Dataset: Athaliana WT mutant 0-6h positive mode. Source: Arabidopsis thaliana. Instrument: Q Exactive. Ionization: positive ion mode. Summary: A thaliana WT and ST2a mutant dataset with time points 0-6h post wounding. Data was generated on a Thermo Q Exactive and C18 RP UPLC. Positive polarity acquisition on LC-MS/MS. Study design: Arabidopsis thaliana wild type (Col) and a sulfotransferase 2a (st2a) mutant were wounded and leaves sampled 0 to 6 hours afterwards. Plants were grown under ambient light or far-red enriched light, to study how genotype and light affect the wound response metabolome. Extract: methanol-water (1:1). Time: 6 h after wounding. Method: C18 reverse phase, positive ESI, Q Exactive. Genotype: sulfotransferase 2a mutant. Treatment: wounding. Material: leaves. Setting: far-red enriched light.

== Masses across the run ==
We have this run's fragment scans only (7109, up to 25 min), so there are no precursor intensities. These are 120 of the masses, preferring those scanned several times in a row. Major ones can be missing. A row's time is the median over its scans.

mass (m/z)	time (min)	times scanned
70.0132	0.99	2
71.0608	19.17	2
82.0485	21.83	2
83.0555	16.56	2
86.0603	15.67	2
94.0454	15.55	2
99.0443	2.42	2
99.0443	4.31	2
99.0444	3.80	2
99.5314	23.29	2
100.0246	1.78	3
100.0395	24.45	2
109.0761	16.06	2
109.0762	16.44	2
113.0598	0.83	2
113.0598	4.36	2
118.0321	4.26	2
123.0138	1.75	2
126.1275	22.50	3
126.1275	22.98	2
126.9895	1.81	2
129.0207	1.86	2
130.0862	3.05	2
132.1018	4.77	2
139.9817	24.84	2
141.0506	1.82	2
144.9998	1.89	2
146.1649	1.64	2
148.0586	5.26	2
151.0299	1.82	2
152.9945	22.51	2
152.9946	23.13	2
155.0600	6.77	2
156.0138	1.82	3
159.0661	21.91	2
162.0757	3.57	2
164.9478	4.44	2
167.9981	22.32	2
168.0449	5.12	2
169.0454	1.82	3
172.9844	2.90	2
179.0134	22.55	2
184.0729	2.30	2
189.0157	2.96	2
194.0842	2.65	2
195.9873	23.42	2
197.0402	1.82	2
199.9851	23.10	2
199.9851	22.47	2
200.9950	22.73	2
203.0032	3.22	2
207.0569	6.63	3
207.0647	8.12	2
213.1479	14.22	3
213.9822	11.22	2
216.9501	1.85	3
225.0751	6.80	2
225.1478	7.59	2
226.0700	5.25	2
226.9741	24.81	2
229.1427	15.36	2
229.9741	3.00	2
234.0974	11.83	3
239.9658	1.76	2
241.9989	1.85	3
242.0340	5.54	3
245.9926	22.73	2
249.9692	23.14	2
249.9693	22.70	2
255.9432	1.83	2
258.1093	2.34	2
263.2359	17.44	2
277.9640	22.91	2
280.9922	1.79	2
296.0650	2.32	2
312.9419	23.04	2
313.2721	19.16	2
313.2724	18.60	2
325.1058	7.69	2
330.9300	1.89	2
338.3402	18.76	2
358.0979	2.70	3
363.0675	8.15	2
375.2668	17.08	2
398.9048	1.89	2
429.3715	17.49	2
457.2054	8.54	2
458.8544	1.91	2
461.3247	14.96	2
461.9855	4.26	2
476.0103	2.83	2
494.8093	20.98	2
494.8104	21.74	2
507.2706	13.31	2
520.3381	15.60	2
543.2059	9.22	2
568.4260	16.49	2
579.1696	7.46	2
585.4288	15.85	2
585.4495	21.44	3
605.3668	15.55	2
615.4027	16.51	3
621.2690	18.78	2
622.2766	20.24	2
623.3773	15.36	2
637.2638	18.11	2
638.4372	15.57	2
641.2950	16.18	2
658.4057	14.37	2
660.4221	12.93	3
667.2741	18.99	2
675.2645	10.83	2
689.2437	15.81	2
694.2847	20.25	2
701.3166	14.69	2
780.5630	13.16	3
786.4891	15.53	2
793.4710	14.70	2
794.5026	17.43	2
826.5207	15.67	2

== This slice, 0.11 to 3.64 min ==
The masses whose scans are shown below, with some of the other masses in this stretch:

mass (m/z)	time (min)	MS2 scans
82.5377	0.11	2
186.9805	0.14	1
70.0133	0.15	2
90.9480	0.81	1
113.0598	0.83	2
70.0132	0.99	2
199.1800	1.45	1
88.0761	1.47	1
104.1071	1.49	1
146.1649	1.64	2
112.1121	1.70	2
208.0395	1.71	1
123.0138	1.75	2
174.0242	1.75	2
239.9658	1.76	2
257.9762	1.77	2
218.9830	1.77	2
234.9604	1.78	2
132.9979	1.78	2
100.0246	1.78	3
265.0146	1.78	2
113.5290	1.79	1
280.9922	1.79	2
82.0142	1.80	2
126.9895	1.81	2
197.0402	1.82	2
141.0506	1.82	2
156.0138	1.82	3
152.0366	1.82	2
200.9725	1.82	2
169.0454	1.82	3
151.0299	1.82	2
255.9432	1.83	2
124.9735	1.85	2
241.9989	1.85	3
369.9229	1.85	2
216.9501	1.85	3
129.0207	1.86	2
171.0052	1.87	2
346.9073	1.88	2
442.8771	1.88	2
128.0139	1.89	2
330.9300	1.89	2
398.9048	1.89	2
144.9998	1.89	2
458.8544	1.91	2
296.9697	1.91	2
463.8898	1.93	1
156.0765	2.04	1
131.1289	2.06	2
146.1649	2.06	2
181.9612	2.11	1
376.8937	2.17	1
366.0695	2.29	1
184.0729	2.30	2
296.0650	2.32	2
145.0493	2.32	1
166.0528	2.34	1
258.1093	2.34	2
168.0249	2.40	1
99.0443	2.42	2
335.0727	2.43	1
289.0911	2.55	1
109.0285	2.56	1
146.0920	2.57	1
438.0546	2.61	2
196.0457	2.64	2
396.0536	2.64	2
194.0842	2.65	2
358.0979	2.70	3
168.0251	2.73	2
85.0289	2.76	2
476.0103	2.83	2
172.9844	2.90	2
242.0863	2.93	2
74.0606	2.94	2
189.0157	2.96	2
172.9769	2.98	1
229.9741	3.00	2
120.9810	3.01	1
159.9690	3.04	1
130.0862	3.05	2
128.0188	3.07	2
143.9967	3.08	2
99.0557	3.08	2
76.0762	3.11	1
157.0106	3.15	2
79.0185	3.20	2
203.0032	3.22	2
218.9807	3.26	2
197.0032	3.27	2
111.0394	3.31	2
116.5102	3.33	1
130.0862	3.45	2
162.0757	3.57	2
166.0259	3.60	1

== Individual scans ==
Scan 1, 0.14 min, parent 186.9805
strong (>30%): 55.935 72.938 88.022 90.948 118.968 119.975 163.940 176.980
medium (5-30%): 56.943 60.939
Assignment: Reads as inorganic or metal-containing ion.

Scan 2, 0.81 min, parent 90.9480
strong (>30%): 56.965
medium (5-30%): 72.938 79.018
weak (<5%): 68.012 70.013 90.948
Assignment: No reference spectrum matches. Formula: undetermined. Mass differences fit H2O to 72.938.

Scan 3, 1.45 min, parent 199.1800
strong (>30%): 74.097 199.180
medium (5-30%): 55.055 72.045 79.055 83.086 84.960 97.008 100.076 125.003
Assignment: Likely formula C11H22N2O ([M+H]+, ion C11H23N2O+).
Assigned peaks:
  199.180 = precursor
  100.076 = C5H10NO+ loss of C6H13N
  83.086 = C6H11+
  79.055 = C6H7+
  74.097 = C4H12N+
  72.045 = C3H6NO+
  55.055 = C4H7+
Possible structures for C11H22N2O [M+H]+ (probability):
  3-cyclohexyl-1,1-diethylurea, CCN(CC)C(=O)NC1CCCCC1 0.22
  3-(cyclopentylmethyl)-1,1-diethylurea, CCN(CC)C(=O)NCC1CCCC1 0.04
  not listed 0.74

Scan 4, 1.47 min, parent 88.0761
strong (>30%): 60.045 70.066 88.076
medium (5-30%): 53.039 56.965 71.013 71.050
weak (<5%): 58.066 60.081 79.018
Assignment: Likely formula C4H9NO ([M+H]+, ion C4H10NO+).
Assigned peaks:
  88.076 = precursor
  71.050 = C4H7O+ loss of NH3
  70.066 = C4H8N+ loss of H2O
  60.045 = C2H6NO+ loss of C2H4
  53.039 = C4H5+ loss of H2O + NH3
Possible structures for C4H9NO [M+H]+ (probability):
  N-ethylacetamide, CCNC(C)=O 0.41
  3-methylazetidin-2-ol, CC1CNC1O 0.06
  1-methylazetidin-2-ol, CN1CCC1O 0.06
  2-methylazetidin-2-ol, CC1(O)CCN1 0.04
  not listed 0.43

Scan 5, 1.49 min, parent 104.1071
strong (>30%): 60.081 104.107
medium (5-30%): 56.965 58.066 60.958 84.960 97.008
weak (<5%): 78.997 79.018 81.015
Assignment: Composition C5H14NO+; not identified further. Likely class: Organonitrogen compounds.
Assigned peaks:
  104.107 = precursor
  60.081 = C3H10N+ loss of C2H4O
  58.066 = C3H8N+ loss of C2H6O

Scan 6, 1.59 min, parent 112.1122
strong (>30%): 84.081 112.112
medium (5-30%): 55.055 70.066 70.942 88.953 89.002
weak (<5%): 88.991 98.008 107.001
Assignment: Composition C7H14N+; not identified further. May be an in-source fragment.
Assigned peaks:
  112.112 = precursor
  84.081 = C5H10N+ loss of C2H4
  70.066 = C4H8N+ loss of C3H6
  55.055 = C4H7+ loss of C3H7N

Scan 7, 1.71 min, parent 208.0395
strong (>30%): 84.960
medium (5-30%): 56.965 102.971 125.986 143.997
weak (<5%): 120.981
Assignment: Reads as inorganic or metal-containing ion.

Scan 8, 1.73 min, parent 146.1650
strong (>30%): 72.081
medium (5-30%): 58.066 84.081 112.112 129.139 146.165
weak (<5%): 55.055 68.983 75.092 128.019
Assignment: Neutral formula C7H19N3 ([M+H]+); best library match spermidine, SMILES NCCCNCCCCN. Isomers are not excluded.
Assigned peaks:
  146.165 = precursor
  129.139 = C7H17N2+ loss of NH3
  75.092 = C3H11N2+ loss of C4H9N
  72.081 = C4H10N+ (piece *CCCCN)
  58.066 = C3H8N+ loss of C4H12N2
  55.055 = C4H7+

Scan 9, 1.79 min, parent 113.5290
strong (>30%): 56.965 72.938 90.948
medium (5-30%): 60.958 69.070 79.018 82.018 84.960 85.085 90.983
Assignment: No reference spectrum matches. Formula: undetermined.

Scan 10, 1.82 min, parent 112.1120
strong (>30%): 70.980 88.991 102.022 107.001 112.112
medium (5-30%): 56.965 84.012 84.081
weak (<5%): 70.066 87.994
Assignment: Composition C7H14N+; not identified further. A better scan would help confirm this. Some main peaks are unassigned, so the spectrum may be mixed.

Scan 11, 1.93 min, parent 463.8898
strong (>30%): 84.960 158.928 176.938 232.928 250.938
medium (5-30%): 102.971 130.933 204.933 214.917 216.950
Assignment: Reads as inorganic or metal-containing ion.

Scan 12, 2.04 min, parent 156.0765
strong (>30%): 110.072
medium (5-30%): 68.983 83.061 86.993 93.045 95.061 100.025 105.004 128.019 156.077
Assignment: Tentatively histidine, NC(Cc1c[nH]cn1)C(=O)O or a related isomer (C6H9N3O2, [M+H]+). Likely class: Carboxylic acids and derivatives.
Assigned peaks:
  156.077 = precursor
  110.072 = C5H8N3+ loss of CH2O2
  95.061 = C5H7N2+ loss of CH3NO2
  93.045 = C5H5N2+ loss of CH5NO2
  83.061 = C4H7N2+ loss of C2H3NO2
Possible structures for C6H9N3O2 [M+H]+ (probability):
  histidine, NC(Cc1c[nH]cn1)C(=O)O 0.41
  not listed 0.59

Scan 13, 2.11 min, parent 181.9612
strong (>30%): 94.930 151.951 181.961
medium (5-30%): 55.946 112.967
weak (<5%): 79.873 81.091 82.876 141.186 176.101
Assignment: Reads as inorganic or metal-containing ion.

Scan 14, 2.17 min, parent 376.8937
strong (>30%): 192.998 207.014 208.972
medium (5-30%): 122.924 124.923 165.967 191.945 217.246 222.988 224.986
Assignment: Reads as inorganic or metal-containing ion.

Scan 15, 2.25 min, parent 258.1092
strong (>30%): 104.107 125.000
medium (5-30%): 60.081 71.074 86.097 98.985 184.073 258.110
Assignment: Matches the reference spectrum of Glycero-3-phosphocholine. Formula C8H20NO6P, ion [M+H]+, structure C[N+](C)(C)CCOP(=O)([O-])OCC(O)CO. (Lipids and lipid-like molecules / Glycerophospholipids).
Assigned peaks:
  258.110 = precursor
  184.073 = C5H15NO4P+ loss of C3H6O2
  125.000 = C2H6O4P+
  104.107 = C5H14NO+
  98.985 = H4O4P+
  86.097 = C5H12N+
  60.081 = C3H10N+

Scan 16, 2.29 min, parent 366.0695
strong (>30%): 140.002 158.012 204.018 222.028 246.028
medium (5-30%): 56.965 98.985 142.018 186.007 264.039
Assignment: Reads as metal adduct ion.

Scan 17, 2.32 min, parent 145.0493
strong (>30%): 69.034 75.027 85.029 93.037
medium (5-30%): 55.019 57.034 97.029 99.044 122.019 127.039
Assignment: Composition C6H9O4+; not identified further.
Assigned peaks:
  127.039 = C6H7O3+ loss of H2O
  99.044 = C5H7O2+ loss of CH2O2
  97.029 = C5H5O2+ loss of CH4O2
  85.029 = C4H5O2+ loss of C2H4O2
  69.034 = C4H5O+ loss of C2H4O3
  57.034 = C3H5O+ loss of C3H4O3
  55.019 = C3H3O+ loss of C3H6O3

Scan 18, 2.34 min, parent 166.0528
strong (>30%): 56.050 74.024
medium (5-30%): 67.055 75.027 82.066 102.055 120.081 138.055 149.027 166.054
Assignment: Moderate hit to Methionine sulfoxide, CS(=O)CCC(N)C(=O)O; C5H11NO3S as [M+H]+. The formula is firmer than the structure. Belongs to Carboxylic acids and derivatives.
Assigned peaks:
  166.054 = precursor
  149.027 = C5H9O3S+ loss of NH3
  102.055 = C4H8NO2+ loss of CH4OS
  74.024 = C2H4NO2+ loss of C3H8OS
  56.050 = C3H6N+

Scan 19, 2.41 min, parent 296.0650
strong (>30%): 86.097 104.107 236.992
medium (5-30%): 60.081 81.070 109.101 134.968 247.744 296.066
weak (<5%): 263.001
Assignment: Comes out with scan 15, and together they fit one molecule, C8H20NO6P, as [M+H]+ there and [M+K]+ here. Likely Glycero-3-phosphocholine, C[N+](C)(C)CCOP(=O)([O-])OCC(O)CO (C8H20NO6P, [M+K]+). Likely class: Glycerophospholipids.
Assigned peaks:
  296.066 = precursor
  236.992 = C5H11KO6P+ (piece *CCOP(=O)([O-])OCC(O)CO)
  109.101 = C8H13+
  104.107 = C5H14NO+ choline
  86.097 = C5H12N+
  81.070 = C6H9+
  60.081 = C3H10N+ protonated trimethylamine
Possible structures for C8H20NO6P [M+K]+ (probability):
  Glycero-3-phosphocholine, C[N+](C)(C)CCOP(=O)([O-])OCC(O)CO 0.83
  not listed 0.17

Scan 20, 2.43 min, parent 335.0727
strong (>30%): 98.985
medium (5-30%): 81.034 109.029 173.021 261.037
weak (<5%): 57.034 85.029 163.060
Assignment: Likely formula C9H19O11P ([M+H]+, ion C9H20O11P+).
Assigned peaks:
  173.021 = C3H10O6P+
  109.029 = C6H5O2+
  98.985 = H4O4P+
  81.034 = C5H5O+
Possible structures for C9H19O11P [M+H]+ (probability):
  Glycerylphosphoinositol, O=P(O)(OCC(O)CO)OC1C(O)C(O)C(O)C(O)C1O 0.32
  O=P(O)(OCC(O)CO)OC1OC(CO)C(O)C(O)C1O 0.04
  O=P(O)(OC(CO)CO)OC1C(O)C(O)C(O)C(O)C1O (in silico) 0.03
  not listed 0.61

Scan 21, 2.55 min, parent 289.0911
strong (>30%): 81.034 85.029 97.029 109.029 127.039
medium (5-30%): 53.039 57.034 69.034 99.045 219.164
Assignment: Composition C12H17O8+; not identified further.
Assigned peaks:
  127.039 = C6H7O3+
  109.029 = C6H5O2+
  99.045 = C5H7O2+
  97.029 = C5H5O2+
  85.029 = C4H5O2+
  81.034 = C5H5O+
  69.034 = C4H5O+
  57.034 = C3H5O+
  53.039 = C4H5+

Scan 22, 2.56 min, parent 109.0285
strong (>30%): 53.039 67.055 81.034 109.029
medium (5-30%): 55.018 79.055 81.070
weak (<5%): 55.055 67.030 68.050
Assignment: Composition C6H5O2+; not identified further.
Assigned peaks:
  109.029 = precursor
  81.034 = C5H5O+ loss of CO
  55.018 = C3H3O+ loss of C3H2O
  53.039 = C4H5+ loss of C2O2
Possible structures (probability):
  5-Hydroxymethyl-2-furancarboxaldehyde, O=Cc1ccc(CO)o1 as [M+H-H2O]+ 0.35
  1,4-benzoquinone, O=C1C=CC(=O)C=C1 as [M+H]+ 0.04
  not listed 0.61

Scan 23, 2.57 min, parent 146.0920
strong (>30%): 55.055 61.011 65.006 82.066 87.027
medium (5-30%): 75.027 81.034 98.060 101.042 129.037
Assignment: Likely formula C5H11N3O2 ([M+H]+, ion C5H12N3O2+).

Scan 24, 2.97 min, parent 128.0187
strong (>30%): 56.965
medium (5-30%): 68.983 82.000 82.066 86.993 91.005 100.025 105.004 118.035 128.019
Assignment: Probably not a sample metabolite as such: magnesium adduct ion, MgC3H6NO3+. A better scan would help confirm this.

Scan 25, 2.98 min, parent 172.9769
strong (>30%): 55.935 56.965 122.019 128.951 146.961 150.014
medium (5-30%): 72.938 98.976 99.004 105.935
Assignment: Probably not a sample metabolite as such: iron adduct ion, FeC5H6N2Na+.

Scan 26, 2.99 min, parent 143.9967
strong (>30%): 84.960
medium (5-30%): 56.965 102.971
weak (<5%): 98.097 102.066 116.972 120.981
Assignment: Reads as inorganic or metal-containing ion.

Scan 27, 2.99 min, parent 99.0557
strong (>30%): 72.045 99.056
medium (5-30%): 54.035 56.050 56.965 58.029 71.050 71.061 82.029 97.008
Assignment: Likely formula C4H6N2O ([M+H]+, ion C4H7N2O+).
Assigned peaks:
  99.056 = precursor
  82.029 = C4H4NO+ loss of NH3
  72.045 = C3H6NO+ loss of HCN
  71.061 = C3H7N2+ loss of CO
  58.029 = C2H4NO+ loss of C2H3N
  56.050 = C3H6N+ loss of HNCO
  54.035 = C3H4N+ loss of CH3NO
Possible structures for C4H6N2O [M+H]+ (probability):
  4H-1,4-oxazin-3-amine, NC1=COC=CN1 0.05
  3-Amino-5-methylisoxazole, Cc1cc(N)no1 0.05
  not listed 0.90

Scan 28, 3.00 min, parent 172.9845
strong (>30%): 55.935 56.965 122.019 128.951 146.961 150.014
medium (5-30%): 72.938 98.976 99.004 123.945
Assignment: Reads as inorganic or metal-containing ion. A better scan would help confirm this.

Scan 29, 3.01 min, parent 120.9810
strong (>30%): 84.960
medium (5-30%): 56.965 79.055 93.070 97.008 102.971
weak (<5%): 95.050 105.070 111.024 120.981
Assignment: Reads as inorganic or metal-containing ion.

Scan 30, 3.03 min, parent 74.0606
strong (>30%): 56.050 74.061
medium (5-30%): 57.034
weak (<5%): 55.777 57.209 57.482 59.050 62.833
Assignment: Best ion formula, uncertain: C3H8NO+.
Assigned peaks:
  74.061 = precursor
  57.034 = C3H5O+ loss of NH3
  56.050 = C3H6N+ loss of H2O
Possible structures for C3H7NO [M+H]+ (probability):
  3-methylaziridin-2-ol, CC1NC1O 0.05
  Propanamide, CCC(N)=O 0.04
  N-Methylacetamide, CNC(C)=O 0.04
  not listed 0.87

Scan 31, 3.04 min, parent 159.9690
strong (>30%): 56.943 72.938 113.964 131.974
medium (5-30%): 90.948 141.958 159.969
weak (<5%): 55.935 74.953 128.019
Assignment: Reads as inorganic or metal-containing ion.

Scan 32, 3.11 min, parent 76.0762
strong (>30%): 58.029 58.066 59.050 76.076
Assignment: Likely formula C3H9NO ([M+H]+, ion C3H10NO+). Likely class: Organonitrogen compounds.
Assigned peaks:
  76.076 = precursor
  59.050 = C3H7O+ loss of NH3
  58.066 = C3H8N+ loss of H2O
Possible structures for C3H9NO [M+H]+ (probability):
  1-Amino-2-propanol, CC(O)CN 0.16
  Alaninol, CC(N)CO 0.10
  Trimethylamine N-oxide, C[N+](C)(C)[O-] 0.08
  3-Amino-1-propanol, NCCCO 0.04
  not listed 0.62

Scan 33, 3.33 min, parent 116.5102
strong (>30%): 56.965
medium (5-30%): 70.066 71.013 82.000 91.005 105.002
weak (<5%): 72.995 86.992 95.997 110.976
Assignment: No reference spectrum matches. Formula: undetermined.

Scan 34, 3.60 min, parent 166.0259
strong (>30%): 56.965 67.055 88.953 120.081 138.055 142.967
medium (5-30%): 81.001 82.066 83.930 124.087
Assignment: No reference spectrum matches. Formula: undetermined. Small ions: 82.066 C5H8N+.

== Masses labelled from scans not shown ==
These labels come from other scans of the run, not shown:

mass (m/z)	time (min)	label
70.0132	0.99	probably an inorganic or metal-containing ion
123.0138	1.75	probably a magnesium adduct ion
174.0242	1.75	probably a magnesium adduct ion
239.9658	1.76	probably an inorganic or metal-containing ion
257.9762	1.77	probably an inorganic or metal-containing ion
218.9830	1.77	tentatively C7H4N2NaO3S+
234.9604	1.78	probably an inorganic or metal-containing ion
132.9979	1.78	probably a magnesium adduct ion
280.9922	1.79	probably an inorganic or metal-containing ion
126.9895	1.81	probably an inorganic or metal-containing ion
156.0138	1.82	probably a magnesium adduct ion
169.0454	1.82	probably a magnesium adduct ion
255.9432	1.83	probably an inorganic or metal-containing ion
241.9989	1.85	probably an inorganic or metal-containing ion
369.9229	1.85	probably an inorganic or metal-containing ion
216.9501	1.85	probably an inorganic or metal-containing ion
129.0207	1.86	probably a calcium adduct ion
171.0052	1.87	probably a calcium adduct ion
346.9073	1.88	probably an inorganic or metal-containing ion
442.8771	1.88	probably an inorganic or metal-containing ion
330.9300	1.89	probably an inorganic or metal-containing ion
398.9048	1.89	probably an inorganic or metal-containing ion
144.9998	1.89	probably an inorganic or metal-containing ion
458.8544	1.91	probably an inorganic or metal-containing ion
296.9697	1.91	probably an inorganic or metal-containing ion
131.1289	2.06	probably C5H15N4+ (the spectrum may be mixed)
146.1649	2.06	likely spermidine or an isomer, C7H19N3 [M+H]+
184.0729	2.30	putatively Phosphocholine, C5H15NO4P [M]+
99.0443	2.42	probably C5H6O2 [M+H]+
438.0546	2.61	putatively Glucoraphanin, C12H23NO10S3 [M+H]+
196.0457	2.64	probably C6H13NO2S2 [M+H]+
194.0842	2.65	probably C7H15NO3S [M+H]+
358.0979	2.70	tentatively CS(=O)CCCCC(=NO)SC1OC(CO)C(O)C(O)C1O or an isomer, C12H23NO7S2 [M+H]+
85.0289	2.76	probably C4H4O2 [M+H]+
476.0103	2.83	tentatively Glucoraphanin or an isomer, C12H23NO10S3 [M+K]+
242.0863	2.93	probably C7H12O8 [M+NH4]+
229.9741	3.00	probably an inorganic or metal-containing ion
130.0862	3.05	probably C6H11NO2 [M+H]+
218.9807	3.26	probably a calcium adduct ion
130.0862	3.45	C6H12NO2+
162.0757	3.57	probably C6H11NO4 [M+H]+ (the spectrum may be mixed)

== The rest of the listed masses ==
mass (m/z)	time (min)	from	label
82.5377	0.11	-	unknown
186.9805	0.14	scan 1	probably an inorganic or metal-containing ion
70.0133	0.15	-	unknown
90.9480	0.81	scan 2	unknown
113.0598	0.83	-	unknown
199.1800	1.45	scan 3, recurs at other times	probably C11H22N2O [M+H]+ (perhaps background, or a peak's tail)
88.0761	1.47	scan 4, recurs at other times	probably C4H9NO [M+H]+ (perhaps background, or a peak's tail)
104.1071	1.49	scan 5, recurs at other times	C5H14NO+ (perhaps background, or a peak's tail)
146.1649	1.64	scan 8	putatively spermidine, C7H19N3 [M+H]+
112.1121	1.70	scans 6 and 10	C7H14N+
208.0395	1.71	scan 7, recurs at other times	probably an inorganic or metal-containing ion (perhaps background, or a peak's tail)
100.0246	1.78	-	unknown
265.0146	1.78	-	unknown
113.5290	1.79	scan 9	unknown
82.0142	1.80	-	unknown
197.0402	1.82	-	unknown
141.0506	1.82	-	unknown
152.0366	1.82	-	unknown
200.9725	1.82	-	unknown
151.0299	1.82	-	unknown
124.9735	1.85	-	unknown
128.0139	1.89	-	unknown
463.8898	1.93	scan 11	probably an inorganic or metal-containing ion
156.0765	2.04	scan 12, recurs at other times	tentatively histidine or an isomer, C6H9N3O2 [M+H]+ (perhaps background, or a peak's tail)
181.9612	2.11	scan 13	probably an inorganic or metal-containing ion
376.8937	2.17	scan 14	probably an inorganic or metal-containing ion
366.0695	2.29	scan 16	probably a metal adduct ion
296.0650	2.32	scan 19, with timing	probably [M+K]+ of the molecule that gives 258.1093 (putatively Glycero-3-phosphocholine)
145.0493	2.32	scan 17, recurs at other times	C6H9O4+ (perhaps background, or a peak's tail)
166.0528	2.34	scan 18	tentatively Methionine sulfoxide or an isomer, C5H11NO3S [M+H]+
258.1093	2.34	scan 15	putatively Glycero-3-phosphocholine, C8H20NO6P [M+H]+
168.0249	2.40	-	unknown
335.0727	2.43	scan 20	probably C9H19O11P [M+H]+
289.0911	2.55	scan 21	C12H17O8+
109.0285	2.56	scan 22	C6H5O2+
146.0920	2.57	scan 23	probably C5H11N3O2 [M+H]+
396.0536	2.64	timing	probably [M+K]+ of the molecule that gives 358.0979 (tentatively CS(=O)CCCCC(=NO)SC1OC(CO)C(O)C(O)C1O or an isomer)
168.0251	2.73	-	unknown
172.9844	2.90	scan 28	probably an inorganic or metal-containing ion
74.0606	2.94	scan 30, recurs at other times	tentatively C3H8NO+ (perhaps background, or a peak's tail)
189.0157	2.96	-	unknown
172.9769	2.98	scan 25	probably an iron adduct ion
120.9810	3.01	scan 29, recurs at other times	probably an inorganic or metal-containing ion (perhaps background, or a peak's tail)
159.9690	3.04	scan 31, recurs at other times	probably an inorganic or metal-containing ion (perhaps background, or a peak's tail)
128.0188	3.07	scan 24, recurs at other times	probably a magnesium adduct ion (perhaps background, or a peak's tail)
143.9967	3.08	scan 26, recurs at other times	probably an inorganic or metal-containing ion (perhaps background, or a peak's tail)
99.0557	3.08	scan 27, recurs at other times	probably C4H6N2O [M+H]+ (perhaps background, or a peak's tail)
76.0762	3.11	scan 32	probably C3H9NO [M+H]+
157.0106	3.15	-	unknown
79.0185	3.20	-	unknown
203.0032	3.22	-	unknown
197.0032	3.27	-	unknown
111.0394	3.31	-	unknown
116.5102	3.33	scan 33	unknown
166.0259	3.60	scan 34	unknown

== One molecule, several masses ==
- At 2.34 min, 2 masses probably come from one molecule, putatively Glycero-3-phosphocholine (C8H20NO6P): 258.1093 [M+H]+ and 296.0650 [M+K]+.
- At 2.70 min, 2 masses probably come from one molecule, tentatively CS(=O)CCCCC(=NO)SC1OC(CO)C(O)C(O)C1O or an isomer (C12H23NO7S2): 358.0979 [M+H]+ and 396.0536 [M+K]+.